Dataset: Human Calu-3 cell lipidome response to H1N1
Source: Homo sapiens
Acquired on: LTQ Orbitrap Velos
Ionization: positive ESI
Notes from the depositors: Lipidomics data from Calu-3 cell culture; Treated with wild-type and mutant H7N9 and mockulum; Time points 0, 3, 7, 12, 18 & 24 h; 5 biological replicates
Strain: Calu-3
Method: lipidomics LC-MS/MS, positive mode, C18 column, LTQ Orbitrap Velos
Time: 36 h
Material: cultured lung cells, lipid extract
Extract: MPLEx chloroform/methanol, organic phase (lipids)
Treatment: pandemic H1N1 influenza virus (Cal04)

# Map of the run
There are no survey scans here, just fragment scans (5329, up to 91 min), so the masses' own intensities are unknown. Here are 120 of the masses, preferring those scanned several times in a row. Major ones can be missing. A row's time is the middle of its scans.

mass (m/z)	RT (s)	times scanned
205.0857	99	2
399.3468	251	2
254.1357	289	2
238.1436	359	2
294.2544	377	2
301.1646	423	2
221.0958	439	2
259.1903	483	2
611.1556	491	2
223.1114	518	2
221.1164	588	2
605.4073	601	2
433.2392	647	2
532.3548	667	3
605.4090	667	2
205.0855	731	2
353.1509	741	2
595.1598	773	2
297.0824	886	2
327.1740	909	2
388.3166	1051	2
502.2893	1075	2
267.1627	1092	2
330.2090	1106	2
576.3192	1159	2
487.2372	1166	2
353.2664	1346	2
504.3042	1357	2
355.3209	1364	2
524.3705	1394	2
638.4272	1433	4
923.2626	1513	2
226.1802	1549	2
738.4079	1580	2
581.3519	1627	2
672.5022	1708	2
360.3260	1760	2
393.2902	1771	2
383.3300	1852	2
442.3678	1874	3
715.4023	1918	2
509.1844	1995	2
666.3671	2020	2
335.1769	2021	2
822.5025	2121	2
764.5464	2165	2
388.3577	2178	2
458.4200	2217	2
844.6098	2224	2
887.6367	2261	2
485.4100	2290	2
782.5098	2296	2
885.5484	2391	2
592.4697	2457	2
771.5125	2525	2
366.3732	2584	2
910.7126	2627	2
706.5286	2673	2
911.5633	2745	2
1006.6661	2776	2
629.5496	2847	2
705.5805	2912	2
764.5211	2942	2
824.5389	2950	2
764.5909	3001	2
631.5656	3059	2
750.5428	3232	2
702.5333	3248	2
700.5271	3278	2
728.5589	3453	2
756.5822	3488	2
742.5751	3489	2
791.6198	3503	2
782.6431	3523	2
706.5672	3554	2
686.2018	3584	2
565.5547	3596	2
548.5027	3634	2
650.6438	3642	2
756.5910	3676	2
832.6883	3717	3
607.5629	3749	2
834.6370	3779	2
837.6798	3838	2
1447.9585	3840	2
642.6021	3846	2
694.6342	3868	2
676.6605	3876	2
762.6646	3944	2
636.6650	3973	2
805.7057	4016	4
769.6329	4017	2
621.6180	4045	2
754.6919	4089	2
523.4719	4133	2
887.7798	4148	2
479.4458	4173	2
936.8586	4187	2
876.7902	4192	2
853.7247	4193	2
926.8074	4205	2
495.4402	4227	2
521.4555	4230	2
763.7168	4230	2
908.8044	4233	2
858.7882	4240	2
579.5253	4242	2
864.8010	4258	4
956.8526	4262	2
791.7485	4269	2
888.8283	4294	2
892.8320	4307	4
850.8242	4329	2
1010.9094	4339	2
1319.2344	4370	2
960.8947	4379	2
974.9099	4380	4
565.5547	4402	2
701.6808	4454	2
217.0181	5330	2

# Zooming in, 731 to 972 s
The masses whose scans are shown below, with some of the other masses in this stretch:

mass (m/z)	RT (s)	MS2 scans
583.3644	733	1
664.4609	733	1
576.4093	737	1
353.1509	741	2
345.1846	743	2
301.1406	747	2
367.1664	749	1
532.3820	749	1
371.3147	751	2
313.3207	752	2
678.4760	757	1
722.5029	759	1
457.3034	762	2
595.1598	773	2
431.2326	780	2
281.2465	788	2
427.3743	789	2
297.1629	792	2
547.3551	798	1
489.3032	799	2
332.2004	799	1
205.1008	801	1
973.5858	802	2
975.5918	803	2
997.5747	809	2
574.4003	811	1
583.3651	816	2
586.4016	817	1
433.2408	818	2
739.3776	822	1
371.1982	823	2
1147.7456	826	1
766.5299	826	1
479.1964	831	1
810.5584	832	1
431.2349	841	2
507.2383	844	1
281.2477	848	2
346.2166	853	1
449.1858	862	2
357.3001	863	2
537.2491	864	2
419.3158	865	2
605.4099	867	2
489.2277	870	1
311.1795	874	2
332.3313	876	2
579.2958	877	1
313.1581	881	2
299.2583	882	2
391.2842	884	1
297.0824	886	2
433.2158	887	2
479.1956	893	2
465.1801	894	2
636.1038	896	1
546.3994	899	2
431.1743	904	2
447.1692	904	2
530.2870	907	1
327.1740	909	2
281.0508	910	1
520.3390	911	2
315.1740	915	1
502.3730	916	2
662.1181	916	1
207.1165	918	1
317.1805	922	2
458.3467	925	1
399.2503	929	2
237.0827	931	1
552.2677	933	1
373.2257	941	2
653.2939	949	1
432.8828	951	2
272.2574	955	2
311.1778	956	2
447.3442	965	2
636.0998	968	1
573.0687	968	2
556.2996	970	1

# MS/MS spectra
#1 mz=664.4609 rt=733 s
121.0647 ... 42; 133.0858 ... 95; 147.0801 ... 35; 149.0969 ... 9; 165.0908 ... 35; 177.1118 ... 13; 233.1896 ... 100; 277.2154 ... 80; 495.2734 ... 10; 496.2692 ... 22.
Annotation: Ion C34H66NO11+, likely [M+NH4]+ of C34H62O11; structure open. Estimated probability 0.93.
Peak formulas, by exact mass: 277.2154 = C18H29O2+; 233.1896 = C16H25O+; 177.1118 = C8H17O4+; 165.0908 = C10H13O2+; 149.0969 = C10H13O+; 147.0801 = C10H11O+; 133.0858 = C6H13O3+; 121.0647 = C8H9O+
Ranked candidates for C34H62O11 [M+NH4]+: 0.47 Oxtoxynol-10, CC(C)(C)CC(C)(C)c1ccc(OCCOCCOCCOCCOCCOCCOCCOCCOCCOCCO)cc1; 0.09 CCCCCCCCc1ccc(OCCOCCOCCOCCOCCOCCOCCOCCOCCOCCO)cc1; 0.03 CCCCCC(C)(C)c1ccc(OCCOCCOCCOCCOCCOCCOCCOCCOCCOCCO)cc1; 0.41 something else

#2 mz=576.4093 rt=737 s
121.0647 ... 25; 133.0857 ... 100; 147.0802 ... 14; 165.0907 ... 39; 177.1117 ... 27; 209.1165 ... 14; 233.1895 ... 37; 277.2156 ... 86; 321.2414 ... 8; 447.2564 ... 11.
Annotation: [M+NH4]+ of C30H54O9; best candidate, uncertain: Anapoe-X-114, CC(C)(C)CC(C)(C)c1ccc(OCCOCCOCCOCCOCCOCCOCCOCCO)cc1. Estimated probability 0.61.
Peak formulas, by exact mass: 447.2564 = C22H39O9+; 277.2156 = C18H29O2+; 233.1895 = C16H25O+; 209.1165 = C12H17O3+; 177.1117 = C8H17O4+; 165.0907 = C10H13O2+; 147.0802 = C10H11O+; 133.0857 = C6H13O3+; 121.0647 = C8H9O+
Ranked candidates for C30H54O9 [M+NH4]+: 0.61 Anapoe-X-114, CC(C)(C)CC(C)(C)c1ccc(OCCOCCOCCOCCOCCOCCOCCOCCO)cc1; 0.39 something else

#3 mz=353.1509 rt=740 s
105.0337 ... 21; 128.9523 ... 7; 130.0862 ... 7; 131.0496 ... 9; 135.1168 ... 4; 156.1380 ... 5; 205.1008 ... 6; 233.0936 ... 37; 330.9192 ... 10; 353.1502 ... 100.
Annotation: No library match. Formula: undetermined. By mass alone: 135.1168 C10H15+, 130.0862 C6H12NO2+.

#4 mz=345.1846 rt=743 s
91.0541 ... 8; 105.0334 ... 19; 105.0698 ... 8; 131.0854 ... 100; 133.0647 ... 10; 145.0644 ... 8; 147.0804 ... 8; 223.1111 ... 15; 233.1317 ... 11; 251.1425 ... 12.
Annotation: Best ion formula, uncertain: C24H25O2+. Estimated probability 0.84.
Peak formulas, by exact mass: 251.1425 = C18H19O+ loss of C6H6O; 233.1317 = C18H17+; 223.1111 = C16H15O+; 147.0804 = C10H11O+; 145.0644 = C10H9O+; 133.0647 = C9H9O+; 131.0854 = C10H11+; 105.0698 = C8H9+; 105.0334 = C7H5O+; 91.0541 = C7H7+

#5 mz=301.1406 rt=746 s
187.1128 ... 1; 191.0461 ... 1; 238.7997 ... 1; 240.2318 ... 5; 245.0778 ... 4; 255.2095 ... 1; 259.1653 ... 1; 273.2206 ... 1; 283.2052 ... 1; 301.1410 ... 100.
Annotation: The ion is C16H22NaO4+. This scan alone may not settle the call.

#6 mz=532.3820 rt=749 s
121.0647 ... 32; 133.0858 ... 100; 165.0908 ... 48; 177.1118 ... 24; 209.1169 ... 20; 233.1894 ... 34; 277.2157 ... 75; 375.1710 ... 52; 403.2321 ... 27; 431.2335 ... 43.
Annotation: [M+NH4]+ of C28H50O8; a weak lead is CC(C)(C)CC(C)(C)c1ccc(OCCOCCOCCOCCOCCOCCOCCO)cc1 or something close to it. Estimated probability 0.52. Class: Benzene and substituted derivatives.
Peak formulas, by exact mass: 403.2321 = C20H35O8+; 277.2157 = C18H29O2+; 233.1894 = C16H25O+; 209.1169 = C12H17O3+; 165.0908 = C10H13O2+; 121.0647 = C8H9O+
Ranked candidates for C28H50O8 [M+NH4]+: 0.43 CC(C)(C)CC(C)(C)c1ccc(OCCOCCOCCOCCOCCOCCOCCO)cc1; 0.57 something else

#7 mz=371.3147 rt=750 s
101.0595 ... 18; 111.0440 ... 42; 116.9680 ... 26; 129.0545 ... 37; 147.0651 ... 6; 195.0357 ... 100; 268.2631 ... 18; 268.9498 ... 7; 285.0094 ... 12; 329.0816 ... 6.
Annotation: The ion is C22H43O4+.

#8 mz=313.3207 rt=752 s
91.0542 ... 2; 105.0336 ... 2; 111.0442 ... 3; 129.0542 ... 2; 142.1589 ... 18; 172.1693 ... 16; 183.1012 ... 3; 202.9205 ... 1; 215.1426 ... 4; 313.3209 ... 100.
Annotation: Ion C19H41N2O+, likely [M+H]+ of C19H40N2O; structure open. Estimated probability 0.92. Class: Carboxylic acids and derivatives.
Peak formulas, by exact mass: 313.3209 = precursor; 172.1693 = C10H22NO+; 142.1589 = C9H20N+; 91.0542 = C7H7+
Ranked candidates for C19H40N2O [M+H]+: 0.10 CCCCCCCCNCCC(=O)NCCCCCCCC (in silico); 0.90 something else

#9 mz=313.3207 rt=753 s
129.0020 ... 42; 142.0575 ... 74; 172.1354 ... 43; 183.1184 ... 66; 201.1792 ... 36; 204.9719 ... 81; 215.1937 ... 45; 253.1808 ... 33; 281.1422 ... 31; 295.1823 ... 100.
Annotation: The ion is C19H41N2O+. This scan alone may not settle the call.

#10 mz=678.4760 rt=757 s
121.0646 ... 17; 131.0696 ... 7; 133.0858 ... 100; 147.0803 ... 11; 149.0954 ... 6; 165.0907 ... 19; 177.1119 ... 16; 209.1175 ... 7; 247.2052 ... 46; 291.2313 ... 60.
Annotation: [M+NH4]+ of C35H64O11; a weak lead is CCCCCCCCCc1ccc(OCCOCCOCCOCCOCCOCCOCCOCCOCCOCCO)cc1 or something close to it. Estimated probability 0.52. Class: Phenol ethers.
Peak formulas, by exact mass: 291.2313 = C19H31O2+; 247.2052 = C17H27O+; 209.1175 = C12H17O3+; 177.1119 = C8H17O4+; 165.0907 = C10H13O2+; 149.0954 = C10H13O+; 147.0803 = C10H11O+; 133.0858 = C6H13O3+; 131.0696 = C6H11O3+; 121.0646 = C8H9O+
Ranked candidates for C35H64O11 [M+NH4]+: 0.18 CCCCCCCCCc1ccc(OCCOCCOCCOCCOCCOCCOCCOCCOCCOCCO)cc1; 0.06 CC(C)CC(C)CC(C)c1ccc(OCCOCCOCCOCCOCCOCCOCCOCCOCCOCCO)cc1; 0.06 CCC(C)CCC(CC)c1ccc(OCCOCCOCCOCCOCCOCCOCCOCCOCCOCCO)cc1; 0.04 CCCCCCC(C)(C)c1ccc(OCCOCCOCCOCCOCCOCCOCCOCCOCCOCCO)cc1; 0.03 CC(C)CCCCCCc1ccc(OCCOCCOCCOCCOCCOCCOCCOCCOCCOCCO)cc1; 0.63 something else

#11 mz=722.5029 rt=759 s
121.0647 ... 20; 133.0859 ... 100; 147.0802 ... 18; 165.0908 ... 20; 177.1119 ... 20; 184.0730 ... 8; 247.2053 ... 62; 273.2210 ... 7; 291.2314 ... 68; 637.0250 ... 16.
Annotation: [M+NH4]+ of C37H68O12; a weak lead is CCCCCCCCCc1ccc(OCCOCCOCCOCCOCCOCCOCCOCCOCCOCCOCCO)cc1 or something close to it. Estimated probability 0.52. Class: Phenol ethers.
Peak formulas, by exact mass: 291.2314 = C19H31O2+; 273.2210 = C19H29O+; 247.2053 = C17H27O+; 177.1119 = C8H17O4+; 165.0908 = C10H13O2+; 147.0802 = C10H11O+; 133.0859 = C6H13O3+; 121.0647 = C8H9O+
Ranked candidates for C37H68O12 [M+NH4]+: 0.22 CCCCCCCCCc1ccc(OCCOCCOCCOCCOCCOCCOCCOCCOCCOCCOCCO)cc1; 0.05 CCCCCCC(C)(C)c1ccc(OCCOCCOCCOCCOCCOCCOCCOCCOCCOCCOCCO)cc1; 0.05 CCC(C)CCC(CC)c1ccc(OCCOCCOCCOCCOCCOCCOCCOCCOCCOCCOCCO)cc1; 0.04 CCCCCC(C)(CC)c1ccc(OCCOCCOCCOCCOCCOCCOCCOCCOCCOCCOCCO)cc1; 0.64 something else

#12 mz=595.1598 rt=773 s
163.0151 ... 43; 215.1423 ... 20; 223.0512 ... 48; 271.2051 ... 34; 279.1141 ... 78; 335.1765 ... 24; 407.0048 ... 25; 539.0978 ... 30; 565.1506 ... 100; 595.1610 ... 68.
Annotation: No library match. Formula: undetermined. Neutral losses: CH2O to 565.1506, C4H8 to 539.0978.

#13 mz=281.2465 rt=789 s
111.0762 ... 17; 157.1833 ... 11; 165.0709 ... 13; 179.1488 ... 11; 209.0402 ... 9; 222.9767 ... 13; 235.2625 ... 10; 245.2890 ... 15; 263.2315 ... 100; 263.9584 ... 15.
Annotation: The ion is C18H33O2+. This scan alone may not settle the call. Some main peaks are unassigned, so the spectrum may be mixed.

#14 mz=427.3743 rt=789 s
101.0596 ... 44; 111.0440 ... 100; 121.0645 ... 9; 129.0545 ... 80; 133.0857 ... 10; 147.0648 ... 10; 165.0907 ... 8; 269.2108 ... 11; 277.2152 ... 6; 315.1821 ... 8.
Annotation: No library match. Formula: undetermined. By mass alone: 111.0440 C6H7O2+, 101.0596 C5H9O2+.

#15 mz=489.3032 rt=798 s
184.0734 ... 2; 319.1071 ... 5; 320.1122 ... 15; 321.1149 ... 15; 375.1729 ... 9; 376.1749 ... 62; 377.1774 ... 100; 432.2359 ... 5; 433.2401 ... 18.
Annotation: Best ion formula, uncertain: C29H44O4P+. What was isolated is the M+2 isotope of that ion.

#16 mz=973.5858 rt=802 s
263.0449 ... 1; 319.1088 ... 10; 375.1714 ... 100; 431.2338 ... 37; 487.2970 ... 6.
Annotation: Best ion formula, uncertain: C58H87O8P2+. Estimated probability 0.83.
Peak formulas, by exact mass: 375.1714 = C21H28O4P+; 319.1088 = C17H20O4P+

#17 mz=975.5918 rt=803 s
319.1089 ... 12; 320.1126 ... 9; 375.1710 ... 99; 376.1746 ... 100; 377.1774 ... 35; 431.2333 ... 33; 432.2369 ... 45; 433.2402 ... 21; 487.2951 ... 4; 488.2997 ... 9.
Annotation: Best ion formula, uncertain: C58H87O8P2+. What was isolated is the M+2 isotope of that ion. Estimated probability 0.77.

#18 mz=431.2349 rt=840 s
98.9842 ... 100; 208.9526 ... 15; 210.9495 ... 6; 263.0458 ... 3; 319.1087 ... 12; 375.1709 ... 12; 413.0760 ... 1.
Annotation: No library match. Formula candidates: C25H36O4P+, score 0.23. Neutral losses: C4H8 to 375.1709.

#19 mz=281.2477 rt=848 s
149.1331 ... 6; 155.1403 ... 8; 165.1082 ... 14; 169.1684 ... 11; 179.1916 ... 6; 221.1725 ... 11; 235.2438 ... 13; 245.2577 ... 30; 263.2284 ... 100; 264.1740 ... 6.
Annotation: The ion is C18H33O2+. This scan alone may not settle the call. Some main peaks are unassigned, so the spectrum may be mixed.

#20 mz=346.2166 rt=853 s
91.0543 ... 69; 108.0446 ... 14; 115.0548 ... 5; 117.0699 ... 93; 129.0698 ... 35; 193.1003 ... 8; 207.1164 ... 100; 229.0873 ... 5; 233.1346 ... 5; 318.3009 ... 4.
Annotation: Best ion formula, uncertain: C24H28NO+. Estimated probability 0.60.
Peak formulas, by exact mass: 207.1164 = C16H15+; 193.1003 = C15H13+; 129.0698 = C10H9+; 117.0699 = C9H9+; 115.0548 = C9H7+; 108.0446 = C6H6NO+; 91.0543 = C7H7+

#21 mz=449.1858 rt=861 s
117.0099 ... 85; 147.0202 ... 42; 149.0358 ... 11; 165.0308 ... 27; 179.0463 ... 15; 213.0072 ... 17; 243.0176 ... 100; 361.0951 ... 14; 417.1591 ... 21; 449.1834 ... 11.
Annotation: Best ion formula, uncertain: C20H35O7P2+. Estimated probability 0.58.
Peak formulas, by exact mass: 449.1834 = precursor; 417.1591 = C19H31O6P2+ loss of CH4O; 361.0951 = C15H23O6P2+ loss of C5H12O; 243.0176 = C6H13O6P2+; 213.0072 = C5H11O5P2+; 179.0463 = C6H12O4P+; 165.0308 = C5H10O4P+; 149.0358 = C5H10O3P+; 147.0202 = C5H8O3P+

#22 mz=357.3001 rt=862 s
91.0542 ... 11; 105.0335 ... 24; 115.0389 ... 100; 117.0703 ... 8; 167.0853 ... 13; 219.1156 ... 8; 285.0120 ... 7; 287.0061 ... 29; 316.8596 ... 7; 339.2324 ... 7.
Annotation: Best ion formula, uncertain: C21H41O4+. Estimated probability 0.72. Class: Fatty Acyls. This scan alone may not settle the call.
Peak formulas, by exact mass: 117.0703 = C9H9+; 115.0389 = C5H7O3+; 105.0335 = C7H5O+; 91.0542 = C7H7+

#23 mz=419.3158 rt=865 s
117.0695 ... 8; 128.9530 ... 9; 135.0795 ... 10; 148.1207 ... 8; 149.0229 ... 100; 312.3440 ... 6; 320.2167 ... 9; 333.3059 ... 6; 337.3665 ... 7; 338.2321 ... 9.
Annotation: Best ion formula, uncertain: C26H43O4+. Estimated probability 0.75. Class: Benzene and substituted derivatives.
Peak formulas, by exact mass: 149.0229 = C8H5O3+; 135.0795 = C9H11O+; 117.0695 = C9H9+

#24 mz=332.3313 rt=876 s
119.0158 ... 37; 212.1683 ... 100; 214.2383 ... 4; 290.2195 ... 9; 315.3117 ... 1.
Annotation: The ion is C23H42N+. This scan alone may not settle the call.

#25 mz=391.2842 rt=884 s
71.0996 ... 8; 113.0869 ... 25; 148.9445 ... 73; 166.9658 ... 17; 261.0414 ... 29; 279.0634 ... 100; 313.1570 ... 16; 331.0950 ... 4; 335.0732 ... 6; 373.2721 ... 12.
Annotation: Best ion formula, uncertain: C24H39O4+. Some main peaks are unassigned, so the spectrum may be mixed.

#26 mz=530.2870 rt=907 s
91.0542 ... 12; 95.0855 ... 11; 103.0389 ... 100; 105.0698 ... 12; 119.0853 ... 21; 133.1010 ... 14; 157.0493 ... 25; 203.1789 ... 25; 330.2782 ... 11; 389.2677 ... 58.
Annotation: Ion C26H45NO8P+, likely [M+H]+ of C26H44NO8P; structure open. Estimated probability 0.98. Class: Glycerophospholipids.
Peak formulas, by exact mass: 389.2677 = C24H37O4+; 330.2782 = C22H36NO+; 203.1789 = C15H23+; 157.0493 = C7H9O4+; 133.1010 = C10H13+; 119.0853 = C9H11+; 105.0698 = C8H9+; 103.0389 = C4H7O3+; 95.0855 = C7H11+; 91.0542 = C7H7+
Ranked candidates for C26H44NO8P [M+H]+: 0.07 CCCCCC=CCC=CCC=CCC=CCCCC(=O)OCC(COP(=O)(O)OCCN)OC=O (in silico); 0.06 CCCCCC=CCC=CCC=CCC=CCCCC(=O)OC(COC=O)COP(=O)(O)OCCN (in silico); 0.87 something else

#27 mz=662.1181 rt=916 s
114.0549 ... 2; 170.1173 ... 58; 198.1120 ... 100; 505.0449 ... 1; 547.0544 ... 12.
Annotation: Formula C18H32NO23P ([M+H]+), rings plus double bonds: 4. No structure assigned.
Peak formulas, by exact mass: 547.0544 = C13H24O21P+; 198.1120 = C10H16NO3+; 170.1173 = C9H16NO2+

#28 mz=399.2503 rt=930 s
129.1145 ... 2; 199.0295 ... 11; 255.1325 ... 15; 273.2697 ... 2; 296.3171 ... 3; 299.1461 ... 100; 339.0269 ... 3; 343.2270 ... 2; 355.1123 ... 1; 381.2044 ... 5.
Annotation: The ion is C18H40O7P+. This scan alone may not settle the call. Some main peaks are unassigned, so the spectrum may be mixed.

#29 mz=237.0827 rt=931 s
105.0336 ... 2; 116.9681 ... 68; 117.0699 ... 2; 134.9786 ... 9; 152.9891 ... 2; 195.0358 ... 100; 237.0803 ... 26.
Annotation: Reads as inorganic or metal-containing ion. Estimated probability 0.93.

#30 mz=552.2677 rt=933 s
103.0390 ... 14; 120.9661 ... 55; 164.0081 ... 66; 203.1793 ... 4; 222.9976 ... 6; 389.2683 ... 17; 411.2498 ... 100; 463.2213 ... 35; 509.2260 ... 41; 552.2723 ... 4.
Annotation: Ion C26H44NNaO8P+, likely [M+Na]+ of C26H44NO8P; structure open. Estimated probability 0.98. Class: Glycerophospholipids.
Peak formulas, by exact mass: 552.2723 = precursor; 509.2260 = C24H39NaO8P+ loss of C2H5N; 463.2213 = C23H37NaO6P+ loss of C3H7NO2; 411.2498 = C24H36NaO4+; 389.2683 = C24H37O4+; 222.9976 = C4H9NaO7P+; 164.0081 = C2H8NNaO4P+; 103.0390 = C4H7O3+
Ranked candidates for C26H44NO8P [M+Na]+: 0.14 CCCCCC=CCC=CCC=CCC=CCCCC(=O)OC(COC=O)COP(=O)(O)OCCN (in silico); 0.06 CCCCCC=CCC=CCC=CCC=CCCCC(=O)OCC(COP(=O)(O)OCCN)OC=O (in silico); 0.80 something else

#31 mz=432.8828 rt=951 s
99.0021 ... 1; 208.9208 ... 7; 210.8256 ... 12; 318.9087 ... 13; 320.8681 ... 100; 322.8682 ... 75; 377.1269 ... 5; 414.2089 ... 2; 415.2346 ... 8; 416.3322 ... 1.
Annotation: Reads as inorganic or metal-containing ion. This scan alone may not settle the call. Estimated probability 0.77.

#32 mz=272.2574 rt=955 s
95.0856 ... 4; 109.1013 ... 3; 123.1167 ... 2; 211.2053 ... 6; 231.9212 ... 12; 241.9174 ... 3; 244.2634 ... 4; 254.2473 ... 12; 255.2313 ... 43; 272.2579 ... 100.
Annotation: Ion C16H34NO2+, likely [M+H]+ of C16H33NO2; structure open. Estimated probability 0.96. Class: Organonitrogen compounds.
Peak formulas, by exact mass: 272.2579 = precursor; 255.2313 = C16H31O2+ loss of NH3; 254.2473 = C16H32NO+ loss of H2O; 244.2634 = C15H34NO+ loss of CO; 211.2053 = C14H27O+ loss of C2H7NO; 123.1167 = C9H15+; 109.1013 = C8H13+; 95.0856 = C7H11+
Ranked candidates for C16H33NO2 [M+H]+: 0.17 Myristoyl Ethanolamide, CCCCCCCCCCCCCC(=O)NCCO; 0.83 something else

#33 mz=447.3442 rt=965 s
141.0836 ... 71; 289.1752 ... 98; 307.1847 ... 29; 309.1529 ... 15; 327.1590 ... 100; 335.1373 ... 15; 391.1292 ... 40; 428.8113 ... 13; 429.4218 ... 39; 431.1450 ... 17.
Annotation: Best ion formula, uncertain: C28H47O4+. This scan alone may not settle the call. Some main peaks are unassigned, so the spectrum may be mixed.

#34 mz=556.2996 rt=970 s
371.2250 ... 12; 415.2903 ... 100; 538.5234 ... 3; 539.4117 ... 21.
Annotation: Best ion formula, uncertain: C28H47NO8P+.

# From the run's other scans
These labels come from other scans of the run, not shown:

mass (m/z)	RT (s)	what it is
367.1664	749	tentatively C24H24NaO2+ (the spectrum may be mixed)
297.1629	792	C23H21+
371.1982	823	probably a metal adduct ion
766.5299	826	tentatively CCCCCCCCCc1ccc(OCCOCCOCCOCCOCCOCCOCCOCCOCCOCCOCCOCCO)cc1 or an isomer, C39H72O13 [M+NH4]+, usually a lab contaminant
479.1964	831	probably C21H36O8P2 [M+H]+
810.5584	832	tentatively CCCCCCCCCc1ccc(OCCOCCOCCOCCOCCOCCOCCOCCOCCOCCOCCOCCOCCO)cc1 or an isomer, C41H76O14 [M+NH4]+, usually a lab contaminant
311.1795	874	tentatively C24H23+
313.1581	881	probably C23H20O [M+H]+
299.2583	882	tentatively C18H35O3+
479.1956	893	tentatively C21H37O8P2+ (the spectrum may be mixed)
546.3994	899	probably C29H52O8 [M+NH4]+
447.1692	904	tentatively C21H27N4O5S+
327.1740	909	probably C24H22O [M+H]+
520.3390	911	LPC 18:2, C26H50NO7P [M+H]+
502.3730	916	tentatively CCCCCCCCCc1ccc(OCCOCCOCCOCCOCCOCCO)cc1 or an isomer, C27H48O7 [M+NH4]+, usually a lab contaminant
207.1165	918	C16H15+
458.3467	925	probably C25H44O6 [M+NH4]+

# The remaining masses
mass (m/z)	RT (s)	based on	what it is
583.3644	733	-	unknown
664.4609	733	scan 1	probably C34H62O11 [M+NH4]+
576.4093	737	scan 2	tentatively Anapoe-X-114, C30H54O9 [M+NH4]+, usually a lab contaminant
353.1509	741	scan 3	unknown
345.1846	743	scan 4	tentatively C24H25O2+
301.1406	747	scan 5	probably C16H22NaO4+
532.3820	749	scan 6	tentatively CC(C)(C)CC(C)(C)c1ccc(OCCOCCOCCOCCOCCOCCOCCO)cc1 or an isomer, C28H50O8 [M+NH4]+, usually a lab contaminant
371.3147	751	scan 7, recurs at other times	probably C22H43O4+ (perhaps background, or a peak's tail)
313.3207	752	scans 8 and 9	probably C19H40N2O [M+H]+
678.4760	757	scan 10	tentatively CCCCCCCCCc1ccc(OCCOCCOCCOCCOCCOCCOCCOCCOCCOCCO)cc1 or an isomer, C35H64O11 [M+NH4]+, usually a lab contaminant
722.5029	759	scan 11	tentatively CCCCCCCCCc1ccc(OCCOCCOCCOCCOCCOCCOCCOCCOCCOCCOCCO)cc1 or an isomer, C37H68O12 [M+NH4]+, usually a lab contaminant
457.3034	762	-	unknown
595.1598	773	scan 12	unknown
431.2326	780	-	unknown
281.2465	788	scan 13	probably C18H33O2+ (the spectrum may be mixed)
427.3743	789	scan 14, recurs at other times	unknown (perhaps background, or a peak's tail)
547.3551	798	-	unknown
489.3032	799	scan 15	perhaps an isotope peak of C29H44O4P+
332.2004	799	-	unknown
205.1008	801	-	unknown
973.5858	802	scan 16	tentatively C58H87O8P2+
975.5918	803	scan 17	perhaps an isotope peak of C58H87O8P2+
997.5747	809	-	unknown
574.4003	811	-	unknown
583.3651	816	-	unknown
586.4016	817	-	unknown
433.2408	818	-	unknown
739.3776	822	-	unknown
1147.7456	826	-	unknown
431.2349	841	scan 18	unknown
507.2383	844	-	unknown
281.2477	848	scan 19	probably C18H33O2+ (the spectrum may be mixed)
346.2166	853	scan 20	tentatively C24H28NO+
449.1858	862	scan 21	tentatively C20H35O7P2+
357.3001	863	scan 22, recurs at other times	tentatively C21H41O4+ (perhaps background, or a peak's tail)
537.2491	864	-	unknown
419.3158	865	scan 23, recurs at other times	tentatively C26H43O4+ (perhaps background, or a peak's tail)
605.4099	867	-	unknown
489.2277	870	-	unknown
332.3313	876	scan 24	probably C23H42N+
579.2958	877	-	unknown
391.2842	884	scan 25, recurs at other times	tentatively C24H39O4+ (the spectrum may be mixed) (perhaps background, or a peak's tail)
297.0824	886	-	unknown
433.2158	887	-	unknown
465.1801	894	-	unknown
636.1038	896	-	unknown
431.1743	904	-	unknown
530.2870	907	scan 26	probably C26H44NO8P [M+H]+
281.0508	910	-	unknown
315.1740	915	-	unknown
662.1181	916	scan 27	probably C18H32NO23P [M+H]+
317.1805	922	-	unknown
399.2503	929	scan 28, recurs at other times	probably C18H40O7P+ (the spectrum may be mixed) (perhaps background, or a peak's tail)
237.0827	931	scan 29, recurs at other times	probably an inorganic or metal-containing ion (perhaps background, or a peak's tail)
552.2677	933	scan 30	probably C26H44NO8P [M+Na]+
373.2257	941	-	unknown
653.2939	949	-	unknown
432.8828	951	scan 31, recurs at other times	probably an inorganic or metal-containing ion (perhaps background, or a peak's tail)
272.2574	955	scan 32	probably C16H33NO2 [M+H]+
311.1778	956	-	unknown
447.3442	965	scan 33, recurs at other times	tentatively C28H47O4+ (the spectrum may be mixed) (perhaps background, or a peak's tail)
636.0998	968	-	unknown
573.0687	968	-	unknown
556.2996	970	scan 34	tentatively C28H47NO8P+